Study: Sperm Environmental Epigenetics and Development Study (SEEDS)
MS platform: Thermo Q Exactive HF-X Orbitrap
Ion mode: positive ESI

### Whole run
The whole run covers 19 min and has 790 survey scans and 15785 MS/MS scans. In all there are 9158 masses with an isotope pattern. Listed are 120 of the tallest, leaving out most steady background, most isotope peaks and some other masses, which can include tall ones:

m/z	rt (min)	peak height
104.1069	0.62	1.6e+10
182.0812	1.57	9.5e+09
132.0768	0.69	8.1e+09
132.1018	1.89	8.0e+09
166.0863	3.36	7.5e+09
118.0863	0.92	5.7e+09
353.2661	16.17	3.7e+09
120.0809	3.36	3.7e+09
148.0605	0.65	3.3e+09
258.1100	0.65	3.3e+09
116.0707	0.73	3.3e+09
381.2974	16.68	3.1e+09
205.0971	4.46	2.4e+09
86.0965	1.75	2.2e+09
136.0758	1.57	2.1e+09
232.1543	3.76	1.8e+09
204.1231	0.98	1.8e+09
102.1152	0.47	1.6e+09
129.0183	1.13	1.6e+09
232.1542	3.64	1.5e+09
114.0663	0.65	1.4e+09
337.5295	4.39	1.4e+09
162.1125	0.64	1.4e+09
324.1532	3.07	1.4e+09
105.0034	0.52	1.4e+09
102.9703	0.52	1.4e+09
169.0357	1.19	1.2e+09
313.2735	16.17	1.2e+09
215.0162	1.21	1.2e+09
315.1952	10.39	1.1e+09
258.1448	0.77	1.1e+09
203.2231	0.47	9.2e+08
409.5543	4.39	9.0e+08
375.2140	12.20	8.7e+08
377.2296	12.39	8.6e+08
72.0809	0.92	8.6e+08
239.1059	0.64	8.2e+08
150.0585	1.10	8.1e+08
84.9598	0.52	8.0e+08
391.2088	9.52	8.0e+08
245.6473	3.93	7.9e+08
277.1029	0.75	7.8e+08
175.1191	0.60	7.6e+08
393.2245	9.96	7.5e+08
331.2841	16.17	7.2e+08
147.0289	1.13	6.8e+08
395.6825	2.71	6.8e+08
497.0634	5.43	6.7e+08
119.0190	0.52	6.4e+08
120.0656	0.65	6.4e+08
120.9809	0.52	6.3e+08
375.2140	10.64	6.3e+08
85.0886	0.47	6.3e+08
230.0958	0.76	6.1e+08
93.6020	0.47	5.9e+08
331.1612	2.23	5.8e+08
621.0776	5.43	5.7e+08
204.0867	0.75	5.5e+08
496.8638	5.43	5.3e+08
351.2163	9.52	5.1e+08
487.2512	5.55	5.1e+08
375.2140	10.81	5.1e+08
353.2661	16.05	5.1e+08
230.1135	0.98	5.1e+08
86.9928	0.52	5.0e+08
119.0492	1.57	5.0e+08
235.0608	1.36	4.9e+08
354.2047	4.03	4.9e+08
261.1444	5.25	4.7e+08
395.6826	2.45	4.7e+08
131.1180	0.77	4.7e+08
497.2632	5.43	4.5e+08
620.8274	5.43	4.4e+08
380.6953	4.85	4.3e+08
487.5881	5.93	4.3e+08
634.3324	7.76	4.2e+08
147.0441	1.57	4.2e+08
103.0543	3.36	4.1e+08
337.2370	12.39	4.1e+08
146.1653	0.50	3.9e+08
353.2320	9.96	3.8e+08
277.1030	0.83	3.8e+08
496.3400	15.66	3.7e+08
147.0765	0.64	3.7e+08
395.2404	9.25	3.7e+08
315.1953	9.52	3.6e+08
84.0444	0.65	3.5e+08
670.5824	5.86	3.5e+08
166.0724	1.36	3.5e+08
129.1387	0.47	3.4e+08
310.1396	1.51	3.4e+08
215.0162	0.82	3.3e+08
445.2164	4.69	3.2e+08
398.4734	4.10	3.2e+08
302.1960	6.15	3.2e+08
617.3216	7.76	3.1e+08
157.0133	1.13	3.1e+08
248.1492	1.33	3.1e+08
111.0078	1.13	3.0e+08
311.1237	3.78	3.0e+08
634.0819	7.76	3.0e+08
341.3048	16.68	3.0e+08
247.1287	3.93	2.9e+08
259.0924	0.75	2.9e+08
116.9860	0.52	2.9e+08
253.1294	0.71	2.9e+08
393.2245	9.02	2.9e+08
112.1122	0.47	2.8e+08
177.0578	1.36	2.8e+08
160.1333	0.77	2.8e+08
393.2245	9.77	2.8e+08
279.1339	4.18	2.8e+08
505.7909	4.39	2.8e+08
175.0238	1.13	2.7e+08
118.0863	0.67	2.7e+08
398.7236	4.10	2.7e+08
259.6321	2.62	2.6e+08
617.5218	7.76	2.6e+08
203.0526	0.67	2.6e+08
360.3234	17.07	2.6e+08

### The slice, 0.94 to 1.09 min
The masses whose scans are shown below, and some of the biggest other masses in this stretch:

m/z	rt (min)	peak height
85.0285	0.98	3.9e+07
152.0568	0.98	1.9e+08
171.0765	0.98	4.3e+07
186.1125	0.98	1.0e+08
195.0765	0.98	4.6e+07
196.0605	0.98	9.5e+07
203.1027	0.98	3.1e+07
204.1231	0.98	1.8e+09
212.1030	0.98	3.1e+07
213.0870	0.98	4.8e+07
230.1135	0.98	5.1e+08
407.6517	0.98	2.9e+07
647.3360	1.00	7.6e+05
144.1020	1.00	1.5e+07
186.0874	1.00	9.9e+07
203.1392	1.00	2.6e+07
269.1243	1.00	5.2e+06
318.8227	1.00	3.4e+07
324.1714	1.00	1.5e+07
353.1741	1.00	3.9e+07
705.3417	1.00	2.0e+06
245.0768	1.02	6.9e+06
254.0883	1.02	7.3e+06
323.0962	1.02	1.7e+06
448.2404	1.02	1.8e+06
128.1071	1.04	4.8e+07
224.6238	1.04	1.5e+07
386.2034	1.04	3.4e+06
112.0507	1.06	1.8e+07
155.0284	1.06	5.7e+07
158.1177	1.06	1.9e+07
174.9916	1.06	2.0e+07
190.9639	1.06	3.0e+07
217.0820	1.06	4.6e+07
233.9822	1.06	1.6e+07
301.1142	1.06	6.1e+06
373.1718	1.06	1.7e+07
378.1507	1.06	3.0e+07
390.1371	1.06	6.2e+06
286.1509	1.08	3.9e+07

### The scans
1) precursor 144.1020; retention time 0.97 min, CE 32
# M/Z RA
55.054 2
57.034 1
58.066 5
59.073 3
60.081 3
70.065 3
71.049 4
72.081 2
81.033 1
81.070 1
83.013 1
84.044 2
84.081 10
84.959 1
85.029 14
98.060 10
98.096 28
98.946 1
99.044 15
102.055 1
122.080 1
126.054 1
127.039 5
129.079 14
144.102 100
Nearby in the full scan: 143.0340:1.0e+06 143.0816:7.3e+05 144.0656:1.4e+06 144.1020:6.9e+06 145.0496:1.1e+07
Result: The ion is C7H14NO2+. Estimated probability 0.99.
Peak assignments: 144.102 precursor | 102.055 C4H8NO2+ (C3H6 lost) | 99.044 C5H7O2+ (C2H7N lost) | 98.096 C6H12N+ (CH2O2 lost) | 98.060 C5H8NO+ (C2H6O lost) | 85.029 C4H5O2+ (C3H9N lost) | 84.081 C5H10N+ (C2H4O2 lost) | 84.044 C4H6NO+ (C3H8O lost) | 81.070 C6H9+ (CH5NO2 lost) | 81.033 C5H5O+ | 72.081 C4H10N+ (C3H4O2 lost) | 71.049 C4H7O+ (C3H7NO lost) | 70.065 C4H8N+ (C3H6O2 lost) | 60.081 C3H10N+ (C4H4O2 lost) | 58.066 C3H8N+ (C4H6O2 lost) | 55.054 C4H7+ (C3H7NO2 lost)

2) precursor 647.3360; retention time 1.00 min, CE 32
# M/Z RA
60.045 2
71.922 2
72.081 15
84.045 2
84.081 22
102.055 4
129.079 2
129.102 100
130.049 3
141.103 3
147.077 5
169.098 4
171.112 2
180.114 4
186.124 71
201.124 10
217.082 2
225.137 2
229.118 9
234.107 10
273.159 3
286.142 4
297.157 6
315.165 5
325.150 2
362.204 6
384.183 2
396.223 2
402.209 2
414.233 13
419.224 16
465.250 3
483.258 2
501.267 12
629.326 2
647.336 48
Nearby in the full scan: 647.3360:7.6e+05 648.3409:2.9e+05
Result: Likely formula C26H46N8O11 ([M+H]+, ion C26H47N8O11+). Estimated probability 0.99. Likely class: Carboxylic acids and derivatives.
Peak assignments: 647.336 precursor | 501.267 C21H37N6O8+ | 414.233 C17H36NO10+ | 362.204 C14H28N5O6+ | 315.165 C12H27O9+ | 229.118 C10H17N2O4+ | 201.124 C9H17N2O3+ | 186.124 C8H16N3O2+ | 147.077 C5H11N2O3+ | 129.102 C6H13N2O+ | 84.081 C5H10N+ | 72.081 C4H10N+

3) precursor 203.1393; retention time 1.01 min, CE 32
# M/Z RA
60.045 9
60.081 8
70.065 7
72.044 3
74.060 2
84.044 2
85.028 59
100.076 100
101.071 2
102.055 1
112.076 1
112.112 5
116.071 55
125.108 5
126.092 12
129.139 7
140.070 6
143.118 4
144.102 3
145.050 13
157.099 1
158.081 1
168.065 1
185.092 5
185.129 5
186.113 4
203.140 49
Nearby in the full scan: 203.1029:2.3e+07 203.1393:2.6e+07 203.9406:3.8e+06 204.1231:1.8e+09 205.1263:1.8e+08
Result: The ion is C9H19N2O3+. Estimated probability 0.98.
Peak assignments: 203.140 precursor | 186.113 C9H16NO3+ (NH3 lost) | 185.129 C9H17N2O2+ (H2O lost) | 140.070 C7H10NO2+ | 129.139 C7H17N2+ (C2H2O3 lost) | 126.092 C7H12NO+ (C2H7NO2 lost) | 125.108 C7H13N2+ (C2H6O3 lost) | 116.071 C5H10NO2+ (C4H9NO lost) | 112.112 C7H14N+ (C2H5NO3 lost) | 100.076 C5H10NO+ | 85.028 C4H5O2+ | 70.065 C4H8N+ | 60.081 C3H10N+ | 60.045 C2H6NO+
Chance of each structure for C9H18N2O3 [M+H]+: N-Acetylisoputreanine, CC(=O)NCCCNCCCC(=O)O 0.18 | none of these 0.82

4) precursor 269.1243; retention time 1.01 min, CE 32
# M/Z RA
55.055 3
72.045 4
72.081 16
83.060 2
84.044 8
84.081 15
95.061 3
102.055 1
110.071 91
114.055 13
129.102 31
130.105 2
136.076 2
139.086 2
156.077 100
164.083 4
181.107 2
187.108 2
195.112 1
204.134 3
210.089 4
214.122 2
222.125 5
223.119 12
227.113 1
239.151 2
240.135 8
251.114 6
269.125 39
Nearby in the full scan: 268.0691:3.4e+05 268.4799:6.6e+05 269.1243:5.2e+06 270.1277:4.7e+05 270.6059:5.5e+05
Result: C11H16N4O4, [M+H]+: N-Acetyl-L-carnosine or an isomer (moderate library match). CC(=O)NCCC(=O)NC(Cc1cnc[nH]1)C(=O)O.
Peak assignments: 269.125 precursor | 251.114 C11H15N4O3+ (H2O lost) | 223.119 C10H15N4O2+ (CH2O2 lost) | 164.083 C8H10N3O+ | 156.077 C6H10N3O2+ | 114.055 C5H8NO2+ | 110.071 C5H8N3+ | 95.061 C5H7N2+ | 72.045 C3H6NO+

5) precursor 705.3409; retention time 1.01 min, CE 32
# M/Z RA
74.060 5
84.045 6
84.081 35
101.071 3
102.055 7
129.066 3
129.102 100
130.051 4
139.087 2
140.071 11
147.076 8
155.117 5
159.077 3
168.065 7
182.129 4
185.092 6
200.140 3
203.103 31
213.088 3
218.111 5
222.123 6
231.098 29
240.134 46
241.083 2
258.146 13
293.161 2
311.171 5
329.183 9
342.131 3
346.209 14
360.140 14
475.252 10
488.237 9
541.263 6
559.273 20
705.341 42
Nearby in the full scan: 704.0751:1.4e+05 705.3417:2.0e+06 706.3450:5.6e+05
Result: Likely formula C28H48N8O13 ([M+H]+, ion C28H49N8O13+). Estimated probability 0.99.
Peak assignments: 705.341 precursor | 559.273 C23H39N6O10+ | 475.252 C19H35N6O8+ | 346.209 C14H28N5O5+ | 240.134 C11H18N3O3+ | 231.098 C9H15N2O5+ | 222.123 C11H16N3O2+ | 203.103 C8H15N2O4+ | 185.092 C8H13N2O3+ | 168.065 C8H10NO3+ | 155.117 C8H15N2O+ | 147.076 C5H11N2O3+ | 140.071 C7H10NO2+ | 130.051 C5H8NO3+ | 129.102 C6H13N2O+ | 102.055 C4H8NO2+ | 84.081 C5H10N+ | 84.045 C4H6NO+ | 74.060 C3H8NO+

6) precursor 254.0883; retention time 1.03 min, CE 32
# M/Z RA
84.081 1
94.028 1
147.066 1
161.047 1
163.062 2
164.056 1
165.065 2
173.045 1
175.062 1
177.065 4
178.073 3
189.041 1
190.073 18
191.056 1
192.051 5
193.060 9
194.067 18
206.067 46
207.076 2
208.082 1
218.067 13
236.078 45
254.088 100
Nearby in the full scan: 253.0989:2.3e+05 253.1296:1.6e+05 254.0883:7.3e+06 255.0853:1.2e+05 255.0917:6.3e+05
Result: Likely formula C9H11N5O4 ([M+H]+, ion C9H12N5O4+). Estimated probability 1.00. Likely class: Pteridines and derivatives.
Peak assignments: 254.088 precursor | 236.078 C9H10N5O3+ (H2O lost) | 218.067 C9H8N5O2+ (2 H2O lost) | 206.067 C8H8N5O2+ (CH4O2 lost) | 194.067 C7H8N5O2+ (C2H4O2 lost) | 193.060 C7H7N5O2+• | 192.051 C7H6N5O2+ (C2H6O2 lost) | 190.073 C8H8N5O+ (CH2O2 + H2O lost) | 178.073 C7H8N5O+ (C2H4O3 lost)

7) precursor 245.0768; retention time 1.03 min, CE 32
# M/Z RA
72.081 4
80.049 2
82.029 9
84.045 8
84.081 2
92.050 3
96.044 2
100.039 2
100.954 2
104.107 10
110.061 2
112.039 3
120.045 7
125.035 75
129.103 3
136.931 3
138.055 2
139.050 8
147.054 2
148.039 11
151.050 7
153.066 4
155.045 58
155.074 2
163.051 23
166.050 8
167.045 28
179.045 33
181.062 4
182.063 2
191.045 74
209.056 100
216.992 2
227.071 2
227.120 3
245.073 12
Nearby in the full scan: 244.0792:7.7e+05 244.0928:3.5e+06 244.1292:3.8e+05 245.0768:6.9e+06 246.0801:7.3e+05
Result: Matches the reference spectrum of Pseudouridine. Formula C9H12N2O6, ion [M+H]+, structure O=c1[nH]cc(C2OC(CO)C(O)C2O)c(=O)[nH]1.
Peak assignments: 209.056 C9H9N2O4+ (2 H2O lost) | 191.045 C9H7N2O3+ (3 H2O lost) | 179.045 C8H7N2O3+ | 167.045 C7H7N2O3+ (C2H6O3 lost) | 166.050 C8H8NO3+ (CH5NO3 lost) | 163.051 C8H7N2O2+ | 155.045 C6H7N2O3+ (C3H6O3 lost) | 153.066 C7H9N2O2+ (C2H4O4 lost) | 151.050 C7H7N2O2+ (C2H6O4 lost) | 148.039 C8H6NO2+ | 139.050 C6H7N2O2+ | 138.055 C7H8NO2+ | 125.035 C5H5N2O2+ | 120.045 C7H6NO+ | 112.039 C5H6NO2+ | 110.061 C6H8NO+ | 100.039 C4H6NO2+ | 96.044 C5H6NO+ | 92.050 C6H6N+ | 84.045 C4H6NO+ | 82.029 C4H4NO+ | 80.049 C5H6N+

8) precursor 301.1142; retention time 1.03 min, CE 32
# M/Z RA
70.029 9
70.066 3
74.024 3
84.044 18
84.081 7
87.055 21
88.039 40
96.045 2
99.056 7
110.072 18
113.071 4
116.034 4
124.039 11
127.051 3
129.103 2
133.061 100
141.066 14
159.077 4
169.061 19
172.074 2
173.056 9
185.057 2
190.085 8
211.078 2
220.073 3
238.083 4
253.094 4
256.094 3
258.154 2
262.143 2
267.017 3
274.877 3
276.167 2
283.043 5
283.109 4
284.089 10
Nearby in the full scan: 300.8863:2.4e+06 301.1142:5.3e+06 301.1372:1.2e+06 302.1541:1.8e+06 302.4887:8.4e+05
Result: The ion is C11H17N4O6+. Estimated probability 1.00.
Peak assignments: 284.089 C11H14N3O6+ (NH3 lost) | 238.083 C10H12N3O4+ (CH5NO2 lost) | 173.056 C6H9N2O4+ | 169.061 C7H9N2O3+ | 159.077 C6H11N2O3+ | 141.066 C6H9N2O2+ | 133.061 C4H9N2O3+ | 124.039 C6H6NO2+ | 116.034 C4H6NO3+ | 113.071 C5H9N2O+ | 110.072 C5H8N3+ | 99.056 C4H7N2O+ | 88.039 C3H6NO2+ | 87.055 C3H7N2O+ | 84.081 C5H10N+ | 84.044 C4H6NO+ | 70.029 C3H4NO+

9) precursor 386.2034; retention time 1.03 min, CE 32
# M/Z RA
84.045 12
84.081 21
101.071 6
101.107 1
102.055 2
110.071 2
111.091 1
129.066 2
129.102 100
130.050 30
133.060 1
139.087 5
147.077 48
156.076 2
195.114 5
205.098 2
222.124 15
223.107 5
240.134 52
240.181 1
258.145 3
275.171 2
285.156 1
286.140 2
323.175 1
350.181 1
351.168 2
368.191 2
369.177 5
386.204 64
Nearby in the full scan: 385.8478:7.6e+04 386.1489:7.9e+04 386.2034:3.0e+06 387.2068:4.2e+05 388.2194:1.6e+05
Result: Likely formula C16H27N5O6 ([M+H]+, ion C16H28N5O6+). Estimated probability 0.81. Likely class: Polypeptides.
Peak assignments: 386.204 precursor | 369.177 C16H25N4O6+ (NH3 lost) | 240.134 C11H18N3O3+ | 223.107 C11H15N2O3+ | 222.124 C11H16N3O2+ | 195.114 C10H15N2O2+ | 147.077 C5H11N2O3+ | 139.087 C7H11N2O+ | 130.050 C5H8NO3+ | 129.102 C6H13N2O+ | 101.071 C4H9N2O+ | 84.081 C5H10N+ | 84.045 C4H6NO+
Chance of each structure: NCCCCC(NC(=O)C1CCC(=O)N1)C(=O)NC(CCC(N)=O)C(=O)O as [M+H]+ (in silico) 0.19 | Glu-Lys-Gln, NCCCCC(NC(=O)C(N)CCC(=O)O)C(=O)NC(CCC(N)=O)C(=O)O as [M+H-H2O]+ 0.04 | none of these 0.77

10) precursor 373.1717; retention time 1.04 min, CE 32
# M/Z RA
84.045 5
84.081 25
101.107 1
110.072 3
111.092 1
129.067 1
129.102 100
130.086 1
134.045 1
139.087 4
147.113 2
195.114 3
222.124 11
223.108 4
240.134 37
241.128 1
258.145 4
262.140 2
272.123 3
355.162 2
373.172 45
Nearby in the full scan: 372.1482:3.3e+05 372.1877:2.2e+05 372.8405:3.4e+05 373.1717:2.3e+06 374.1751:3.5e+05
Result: The ion is C15H25N4O7+. Estimated probability 1.00.
Peak assignments: 373.172 precursor | 258.145 C11H20N3O4+ | 240.134 C11H18N3O3+ | 223.108 C11H15N2O3+ | 222.124 C11H16N3O2+ | 139.087 C7H11N2O+ | 129.102 C6H13N2O+ | 84.081 C5H10N+ | 84.045 C4H6NO+
Chance of each structure: Glu-Lys-Asp, NCCCCC(NC(=O)C(N)CCC(=O)O)C(=O)NC(CC(=O)O)C(=O)O as [M+H-H2O]+ 0.18 | NCCCCC(NC(=O)C1CCC(=O)N1)C(=O)NC(CC(=O)O)C(=O)O as [M+H]+ (in silico) 0.05 | none of these 0.77

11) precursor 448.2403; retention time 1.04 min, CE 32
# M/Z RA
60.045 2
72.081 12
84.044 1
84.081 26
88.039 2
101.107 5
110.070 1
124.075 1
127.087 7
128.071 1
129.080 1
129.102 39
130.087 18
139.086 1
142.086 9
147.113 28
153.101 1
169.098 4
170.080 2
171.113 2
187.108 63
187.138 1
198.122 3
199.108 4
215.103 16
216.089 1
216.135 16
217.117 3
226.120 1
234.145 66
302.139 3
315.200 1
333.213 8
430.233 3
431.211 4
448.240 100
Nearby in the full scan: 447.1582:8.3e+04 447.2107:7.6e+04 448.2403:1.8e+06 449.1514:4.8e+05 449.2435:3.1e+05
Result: Likely formula C18H33N5O8 ([M+H]+, ion C18H34N5O8+). Estimated probability 1.00. Likely class: Polypeptides.
Peak assignments: 448.240 precursor | 333.213 C14H29N4O5+ | 234.145 C9H20N3O4+ | 216.135 C9H18N3O3+ | 215.103 C9H15N2O4+ | 199.108 C9H15N2O3+ | 187.108 C8H15N2O3+ | 169.098 C8H13N2O2+ | 147.113 C6H15N2O2+ | 142.086 C7H12NO2+ | 130.087 C6H12NO2+ | 129.102 C6H13N2O+ | 127.087 C6H11N2O+ | 101.107 C5H13N2+ | 84.081 C5H10N+ | 72.081 C4H10N+
Chance of each structure for C18H33N5O8 [M+H]+: CC(C)C(NC(=O)C(N)CC(=O)O)C(=O)NC(CO)C(=O)NC(CCCCN)C(=O)O (in silico) 0.15 | none of these 0.85

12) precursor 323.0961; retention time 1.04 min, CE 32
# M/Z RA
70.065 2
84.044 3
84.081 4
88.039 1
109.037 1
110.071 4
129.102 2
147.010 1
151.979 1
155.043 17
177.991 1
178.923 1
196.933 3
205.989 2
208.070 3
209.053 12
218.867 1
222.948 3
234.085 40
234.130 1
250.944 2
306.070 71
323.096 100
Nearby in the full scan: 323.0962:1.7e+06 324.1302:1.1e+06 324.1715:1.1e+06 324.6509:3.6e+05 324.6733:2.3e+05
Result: The ion is C11H16N4NaO6+. This ion alone may not settle the call. Estimated probability 0.98.
Peak assignments: 323.096 precursor | 306.070 C11H13N3NaO6+ (NH3 lost) | 234.085 C9H13N3NaO3+ (C2H3NO3 lost) | 209.053 C7H10N2NaO4+ | 208.070 C7H11N3NaO3+ | 155.043 C4H8N2NaO3+ | 110.071 C5H8N3+ | 84.081 C5H10N+

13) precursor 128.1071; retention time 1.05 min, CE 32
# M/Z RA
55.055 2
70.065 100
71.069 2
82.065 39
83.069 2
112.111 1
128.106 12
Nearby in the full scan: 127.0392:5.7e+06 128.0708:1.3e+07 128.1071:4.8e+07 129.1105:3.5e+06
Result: The ion is C7H14NO+. Estimated probability 0.99.
Peak assignments: 128.106 precursor | 82.065 C5H8N+ (C2H6O lost) | 70.065 C4H8N+ (C3H6O lost)

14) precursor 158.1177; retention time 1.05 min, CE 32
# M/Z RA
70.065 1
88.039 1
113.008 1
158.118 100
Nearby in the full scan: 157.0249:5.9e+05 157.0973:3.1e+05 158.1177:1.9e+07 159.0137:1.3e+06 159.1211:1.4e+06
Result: The ion is C8H16NO2+. Estimated probability 0.97.
Peak assignments: 158.118 precursor | 88.039 C3H6NO2+ (C5H10 lost) | 70.065 C4H8N+ (C4H8O2 lost)

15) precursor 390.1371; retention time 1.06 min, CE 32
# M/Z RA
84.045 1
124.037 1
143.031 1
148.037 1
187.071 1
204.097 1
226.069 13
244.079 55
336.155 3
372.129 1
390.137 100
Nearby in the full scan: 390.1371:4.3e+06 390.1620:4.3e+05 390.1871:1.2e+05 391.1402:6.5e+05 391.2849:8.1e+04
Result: Likely formula C14H25NO10 ([M+Na]+, ion C14H25NNaO10+). Estimated probability 0.98. Likely class: Organooxygen compounds.
Peak assignments: 390.137 precursor | 244.079 C8H15NNaO6+ | 226.069 C8H13NNaO5+
Chance of each structure for C14H25NO10 [M+Na]+: CC(=O)NC1C(O)OC(CO)C(O)C1OC1OC(C)C(O)C(O)C1O 0.24 | CC(=O)NC1C(OC2OC(C)C(O)C(O)C2O)OC(CO)C(O)C1O 0.11 | alpha-Fucp-(1->4)-GlcpNAc, CC(=O)NC1C(O)OC(CO)C(OC2OC(C)C(O)C(O)C2O)C1O 0.03 | none of these 0.62

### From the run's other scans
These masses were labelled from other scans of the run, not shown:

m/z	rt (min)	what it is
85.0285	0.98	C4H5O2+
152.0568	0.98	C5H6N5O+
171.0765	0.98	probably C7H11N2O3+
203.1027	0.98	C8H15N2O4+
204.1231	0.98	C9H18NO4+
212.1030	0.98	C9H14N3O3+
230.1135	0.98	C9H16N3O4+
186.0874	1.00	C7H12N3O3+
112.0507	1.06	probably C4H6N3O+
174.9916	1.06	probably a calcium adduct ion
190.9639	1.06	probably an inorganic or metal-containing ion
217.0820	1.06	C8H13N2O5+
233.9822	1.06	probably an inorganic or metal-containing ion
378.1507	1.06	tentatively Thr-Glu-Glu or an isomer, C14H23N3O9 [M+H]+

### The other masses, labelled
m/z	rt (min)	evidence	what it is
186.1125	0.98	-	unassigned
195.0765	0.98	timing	probably [M+H-H2O]+ of the molecule that gives 230.1135 (C9H12N2O4)
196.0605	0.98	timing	probably [M+H-NH3]+ of the molecule that gives 230.1135 (C9H12N2O4)
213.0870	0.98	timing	probably [M+H]+ of the molecule that gives 230.1135 (C9H12N2O4)
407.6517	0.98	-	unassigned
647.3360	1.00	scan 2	probably C26H46N8O11 [M+H]+
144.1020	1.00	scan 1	C7H14NO2+
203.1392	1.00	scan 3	C9H19N2O3+
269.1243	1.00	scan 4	tentatively N-Acetyl-L-carnosine or an isomer, C11H16N4O4 [M+H]+
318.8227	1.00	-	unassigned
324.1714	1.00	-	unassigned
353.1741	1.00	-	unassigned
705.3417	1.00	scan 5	probably C28H48N8O13 [M+H]+
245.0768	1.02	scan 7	putatively Pseudouridine, C9H12N2O6 [M+H]+
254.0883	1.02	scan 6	probably C9H11N5O4 [M+H]+
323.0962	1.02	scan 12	probably C11H16N4NaO6+
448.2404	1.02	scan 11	probably C18H33N5O8 [M+H]+
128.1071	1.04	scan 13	C7H14NO+
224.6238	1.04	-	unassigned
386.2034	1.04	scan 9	probably C16H27N5O6 [M+H]+
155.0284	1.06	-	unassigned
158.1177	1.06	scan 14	C8H16NO2+
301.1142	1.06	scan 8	C11H17N4O6+
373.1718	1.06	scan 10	C15H25N4O7+
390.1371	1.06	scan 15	probably C14H25NO10 [M+Na]+
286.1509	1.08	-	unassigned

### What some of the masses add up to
- At 0.98 min, 4 masses probably come from one molecule, C9H12N2O4: 230.1135 [M+NH4]+, 213.0870 [M+H]+, 195.0765 [M+H-H2O]+ and 196.0605 [M+H-NH3]+.